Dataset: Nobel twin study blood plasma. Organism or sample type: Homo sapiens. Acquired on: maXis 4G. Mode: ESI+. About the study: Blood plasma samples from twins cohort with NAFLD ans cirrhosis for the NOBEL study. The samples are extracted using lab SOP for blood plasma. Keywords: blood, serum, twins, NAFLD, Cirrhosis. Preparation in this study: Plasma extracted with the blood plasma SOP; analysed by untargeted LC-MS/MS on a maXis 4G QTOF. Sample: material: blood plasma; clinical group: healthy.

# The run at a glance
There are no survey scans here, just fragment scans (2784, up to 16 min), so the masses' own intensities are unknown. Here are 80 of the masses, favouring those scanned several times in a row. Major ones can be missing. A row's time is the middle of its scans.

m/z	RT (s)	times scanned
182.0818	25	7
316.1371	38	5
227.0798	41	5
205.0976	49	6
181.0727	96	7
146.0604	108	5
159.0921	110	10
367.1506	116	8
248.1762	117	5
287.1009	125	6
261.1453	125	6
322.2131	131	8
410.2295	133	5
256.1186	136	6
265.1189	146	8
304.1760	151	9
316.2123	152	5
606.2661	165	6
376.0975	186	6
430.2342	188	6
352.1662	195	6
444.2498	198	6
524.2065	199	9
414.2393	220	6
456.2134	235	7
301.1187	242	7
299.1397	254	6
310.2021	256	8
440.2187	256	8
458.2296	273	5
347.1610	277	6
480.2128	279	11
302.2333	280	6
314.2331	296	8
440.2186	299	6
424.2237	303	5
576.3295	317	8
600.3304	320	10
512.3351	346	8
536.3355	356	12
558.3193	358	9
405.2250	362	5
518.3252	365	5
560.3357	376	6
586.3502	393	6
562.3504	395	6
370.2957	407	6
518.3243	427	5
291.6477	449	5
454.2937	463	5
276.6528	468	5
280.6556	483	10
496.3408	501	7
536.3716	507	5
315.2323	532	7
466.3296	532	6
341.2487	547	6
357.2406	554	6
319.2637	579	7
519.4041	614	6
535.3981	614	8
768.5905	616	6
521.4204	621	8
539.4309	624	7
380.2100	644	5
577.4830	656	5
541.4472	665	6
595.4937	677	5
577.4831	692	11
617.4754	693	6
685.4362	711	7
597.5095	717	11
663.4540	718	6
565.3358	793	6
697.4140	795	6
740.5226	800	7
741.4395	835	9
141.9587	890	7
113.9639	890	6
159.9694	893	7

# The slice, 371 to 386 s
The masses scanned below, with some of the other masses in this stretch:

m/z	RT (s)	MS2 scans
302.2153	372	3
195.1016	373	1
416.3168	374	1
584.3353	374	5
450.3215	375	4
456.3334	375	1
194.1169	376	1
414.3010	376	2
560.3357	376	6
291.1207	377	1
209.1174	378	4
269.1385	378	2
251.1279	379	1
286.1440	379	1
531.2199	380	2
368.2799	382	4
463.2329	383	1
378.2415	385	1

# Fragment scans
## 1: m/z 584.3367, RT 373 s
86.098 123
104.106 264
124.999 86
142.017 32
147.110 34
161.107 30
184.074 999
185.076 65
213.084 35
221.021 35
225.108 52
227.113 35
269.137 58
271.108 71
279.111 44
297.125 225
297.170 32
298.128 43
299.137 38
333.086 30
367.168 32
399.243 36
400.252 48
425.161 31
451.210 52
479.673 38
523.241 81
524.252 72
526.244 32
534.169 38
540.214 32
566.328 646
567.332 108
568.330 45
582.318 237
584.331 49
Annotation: Likely formula C30H50NO8P ([M+H]+, ion C30H51NO8P+).

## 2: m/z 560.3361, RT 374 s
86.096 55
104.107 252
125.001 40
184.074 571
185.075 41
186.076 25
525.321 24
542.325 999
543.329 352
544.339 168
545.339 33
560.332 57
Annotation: Probably LPC 20:4;O, C28H50NO8P, as [M+H]+.
Peak assignments: 560.332 C28H51NO8P+ precursor; 542.325 C28H49NO7P+ (H2O lost); 184.074 C5H15NO4P+; 104.107 C5H14NO+; 86.096 C5H12N+

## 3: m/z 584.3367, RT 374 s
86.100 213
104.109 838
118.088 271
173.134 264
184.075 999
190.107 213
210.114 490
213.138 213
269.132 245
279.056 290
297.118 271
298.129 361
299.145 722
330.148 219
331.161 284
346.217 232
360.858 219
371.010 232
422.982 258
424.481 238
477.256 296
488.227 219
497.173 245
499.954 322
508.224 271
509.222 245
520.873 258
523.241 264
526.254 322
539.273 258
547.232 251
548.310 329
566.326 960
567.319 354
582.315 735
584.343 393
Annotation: Tentative composition C30H51NO8P+. A better scan would help confirm this.

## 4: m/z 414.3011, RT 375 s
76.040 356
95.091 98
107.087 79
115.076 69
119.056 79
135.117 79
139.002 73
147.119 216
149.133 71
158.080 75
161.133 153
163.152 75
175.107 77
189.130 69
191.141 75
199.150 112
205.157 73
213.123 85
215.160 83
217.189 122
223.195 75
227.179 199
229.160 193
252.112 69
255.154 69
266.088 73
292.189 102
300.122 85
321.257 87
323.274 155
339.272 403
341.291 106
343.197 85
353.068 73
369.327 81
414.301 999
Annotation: Tentative composition C26H40NO3+. Possibly formed in the source.

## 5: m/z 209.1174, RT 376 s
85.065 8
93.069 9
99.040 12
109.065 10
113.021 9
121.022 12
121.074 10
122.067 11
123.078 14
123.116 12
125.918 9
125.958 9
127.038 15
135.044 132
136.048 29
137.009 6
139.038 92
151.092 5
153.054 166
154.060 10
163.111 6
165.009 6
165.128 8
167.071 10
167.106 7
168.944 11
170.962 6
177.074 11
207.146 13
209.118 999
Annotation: Ion formula C12H17O3+; adduct and structure open. A better scan would help confirm this.
Peak assignments: 209.118 C12H17O3+ precursor; 167.071 C9H11O3+ (C3H6 lost); 165.128 C11H17O+ (CO2 lost); 153.054 C8H9O3+ (C4H8 lost); 139.038 C7H7O3+ (C5H10 lost); 135.044 C8H7O2+ (C4H10O lost); 123.116 C9H15+ (C3H2O3 lost); 109.065 C7H9O+; 85.065 C5H9O+

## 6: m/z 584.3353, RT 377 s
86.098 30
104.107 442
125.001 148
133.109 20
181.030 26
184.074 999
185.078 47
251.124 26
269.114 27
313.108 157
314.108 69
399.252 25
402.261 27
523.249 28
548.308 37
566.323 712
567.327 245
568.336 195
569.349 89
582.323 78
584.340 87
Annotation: Likely formula C30H50NO8P ([M+H]+, ion C30H51NO8P+).
Peak assignments: 584.340 C30H51NO8P+ precursor; 566.323 C30H49NO7P+ (H2O lost); 313.108 C18H17O5+; 184.074 C5H15NO4P+; 125.001 C2H6O4P+; 104.107 C5H14NO+

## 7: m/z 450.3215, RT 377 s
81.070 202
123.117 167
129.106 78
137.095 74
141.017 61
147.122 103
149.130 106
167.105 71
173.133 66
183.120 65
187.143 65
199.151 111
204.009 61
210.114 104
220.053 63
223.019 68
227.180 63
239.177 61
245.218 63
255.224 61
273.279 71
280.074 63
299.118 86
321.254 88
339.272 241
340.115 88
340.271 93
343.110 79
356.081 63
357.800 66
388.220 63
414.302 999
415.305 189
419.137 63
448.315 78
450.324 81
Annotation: [M+H]+ of C26H43NO5; best candidate, uncertain: glycodeoxycholic acid, CC(CCC(=O)NCC(=O)O)C1CCC2C3CCC4CC(O)CCC4(C)C3CC(O)C12C. Class: Steroids and steroid derivatives.
Candidates for C26H43NO5 [M+H]+, with the chance of each: glycodeoxycholic acid, CC(CCC(=O)NCC(=O)O)C1CCC2C3CCC4CC(O)CCC4(C)C3CC(O)C12C, p=56%; Glycohyodeoxycholic acid, CC(CCC(=O)NCC(=O)O)C1CCC2C3CC(O)C4CC(O)CCC4(C)C3CCC12C, p=4%; not listed, p=40%
Peak assignments: 450.324 C26H44NO5+ precursor; 414.302 C26H40NO3+ (2 H2O lost); 273.279 C17H37O2+; 227.180 C17H23+; 173.133 C13H17+; 123.117 C9H15+; 81.070 C6H9+

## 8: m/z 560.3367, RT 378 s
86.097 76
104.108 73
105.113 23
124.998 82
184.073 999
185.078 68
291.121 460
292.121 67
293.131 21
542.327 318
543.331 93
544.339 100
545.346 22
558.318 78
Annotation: Probably LPC 20:4;O, C28H50NO8P, as [M+H]+.
Peak assignments: 542.327 C28H49NO7P+ (H2O lost); 291.121 C9H24O8P+; 184.073 C5H15NO4P+; 104.108 C5H14NO+; 86.097 C5H12N+

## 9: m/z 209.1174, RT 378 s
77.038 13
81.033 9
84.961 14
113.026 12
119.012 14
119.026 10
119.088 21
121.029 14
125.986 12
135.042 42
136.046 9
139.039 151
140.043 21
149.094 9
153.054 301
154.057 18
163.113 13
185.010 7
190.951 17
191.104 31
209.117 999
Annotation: Ion formula C12H17O3+; adduct and structure open. A better scan would help confirm this.
Candidates for C12H16O3 [M+H]+, with the chance of each: 1-(2,4-dihydroxyphenyl)-3-methylpentan-1-one, CCC(C)CC(=O)c1ccc(O)cc1O, p=19%; 1-(2,4-dihydroxyphenyl)-3,3-dimethylbutan-1-one, CC(C)(C)CC(=O)c1ccc(O)cc1O, p=3%; not listed, p=78%
Peak assignments: 209.117 C12H17O3+ precursor; 153.054 C8H9O3+ (C4H8 lost); 139.039 C7H7O3+ (C5H10 lost); 121.029 C7H5O2+ (C5H12O lost); 77.038 C6H5+

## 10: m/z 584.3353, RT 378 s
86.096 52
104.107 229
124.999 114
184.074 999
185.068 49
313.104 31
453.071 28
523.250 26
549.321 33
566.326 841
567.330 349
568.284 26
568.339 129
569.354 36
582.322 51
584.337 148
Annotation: Likely formula C30H50NO8P ([M+H]+, ion C30H51NO8P+). Class: Glycerophospholipids.
Peak assignments: 584.337 C30H51NO8P+ precursor; 566.326 C30H49NO7P+ (H2O lost); 184.074 C5H15NO4P+; 104.107 C5H14NO+; 86.096 C5H12N+

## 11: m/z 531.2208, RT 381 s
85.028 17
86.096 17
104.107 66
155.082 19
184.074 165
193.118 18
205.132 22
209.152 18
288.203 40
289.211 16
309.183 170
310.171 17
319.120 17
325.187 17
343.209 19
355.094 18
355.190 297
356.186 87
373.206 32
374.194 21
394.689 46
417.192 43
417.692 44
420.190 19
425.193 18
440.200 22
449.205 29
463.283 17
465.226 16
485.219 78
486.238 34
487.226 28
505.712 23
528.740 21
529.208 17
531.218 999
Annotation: Neutral losses: C6H8O6 to 355.190. Low-mass fragments fit 155.082 C7H11N2O2+, 104.107 C5H14NO+, 85.028 C4H5O2+. Often a marker: 104.107 (choline); isomers are possible. Candidate ion formulas, none certain: C24H31N6O8+, score 0.15. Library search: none.

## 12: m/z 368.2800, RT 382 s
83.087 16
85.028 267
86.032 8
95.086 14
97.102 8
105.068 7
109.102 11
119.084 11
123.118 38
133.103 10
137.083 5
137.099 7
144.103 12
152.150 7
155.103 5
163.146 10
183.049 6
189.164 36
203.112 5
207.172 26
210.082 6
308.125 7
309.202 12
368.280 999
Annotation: Ion formula C21H38NO4+; adduct and structure open. A better scan would help confirm this.
Peak assignments: 368.280 C21H38NO4+ precursor; 189.164 C14H21+; 109.102 C8H13+; 95.086 C7H11+; 85.028 C4H5O2+

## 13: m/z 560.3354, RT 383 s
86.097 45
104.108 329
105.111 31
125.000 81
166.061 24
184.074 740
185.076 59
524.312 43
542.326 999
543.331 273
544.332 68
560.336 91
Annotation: Probably LPC 20:4;O, C28H50NO8P, as [M+H]+.
Peak assignments: 560.336 C28H51NO8P+ precursor; 542.326 C28H49NO7P+ (H2O lost); 184.074 C5H15NO4P+; 125.000 C2H6O4P+; 104.108 C5H14NO+; 86.097 C5H12N+

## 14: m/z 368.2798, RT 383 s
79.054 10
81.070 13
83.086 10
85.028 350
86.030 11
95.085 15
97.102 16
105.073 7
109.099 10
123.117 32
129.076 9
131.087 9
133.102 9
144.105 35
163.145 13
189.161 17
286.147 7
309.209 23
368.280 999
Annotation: Ion formula C21H38NO4+; adduct and structure open. A better scan would help confirm this.
Peak assignments: 368.280 C21H38NO4+ precursor; 123.117 C9H15+; 97.102 C7H13+; 95.085 C7H11+; 85.028 C4H5O2+

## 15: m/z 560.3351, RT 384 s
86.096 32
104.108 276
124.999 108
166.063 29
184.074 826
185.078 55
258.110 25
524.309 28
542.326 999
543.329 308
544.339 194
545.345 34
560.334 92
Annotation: Probably LPC 20:4;O, C28H50NO8P, as [M+H]+.
Peak assignments: 560.334 C28H51NO8P+ precursor; 542.326 C28H49NO7P+ (H2O lost); 184.074 C5H15NO4P+; 124.999 C2H6O4P+; 104.108 C5H14NO+

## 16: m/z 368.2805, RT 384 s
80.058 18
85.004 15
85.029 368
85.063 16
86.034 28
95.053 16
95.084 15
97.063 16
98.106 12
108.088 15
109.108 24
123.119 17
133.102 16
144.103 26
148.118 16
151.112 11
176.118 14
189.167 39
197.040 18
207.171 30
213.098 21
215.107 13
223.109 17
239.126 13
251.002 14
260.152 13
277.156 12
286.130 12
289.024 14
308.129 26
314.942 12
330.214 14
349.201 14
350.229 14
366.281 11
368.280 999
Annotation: Tentative composition C21H38NO4+.
Peak assignments: 368.280 C21H38NO4+ precursor; 133.102 C10H13+; 85.029 C4H5O2+

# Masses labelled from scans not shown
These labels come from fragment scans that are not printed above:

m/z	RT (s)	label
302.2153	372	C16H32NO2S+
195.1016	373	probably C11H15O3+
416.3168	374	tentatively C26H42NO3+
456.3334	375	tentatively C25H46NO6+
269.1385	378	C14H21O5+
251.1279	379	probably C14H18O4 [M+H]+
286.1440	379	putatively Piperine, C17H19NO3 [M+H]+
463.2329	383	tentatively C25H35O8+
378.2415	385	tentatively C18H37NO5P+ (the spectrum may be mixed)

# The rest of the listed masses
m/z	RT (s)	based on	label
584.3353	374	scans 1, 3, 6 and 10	probably C30H50NO8P [M+H]+
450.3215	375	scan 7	tentatively glycodeoxycholic acid, C26H43NO5 [M+H]+
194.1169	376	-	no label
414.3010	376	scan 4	tentatively C26H40NO3+
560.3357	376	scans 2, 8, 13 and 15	likely LPC 20:4;O, C28H50NO8P [M+H]+
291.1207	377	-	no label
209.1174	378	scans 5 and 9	probably C12H17O3+
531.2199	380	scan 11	no label
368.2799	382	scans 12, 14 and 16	probably C21H38NO4+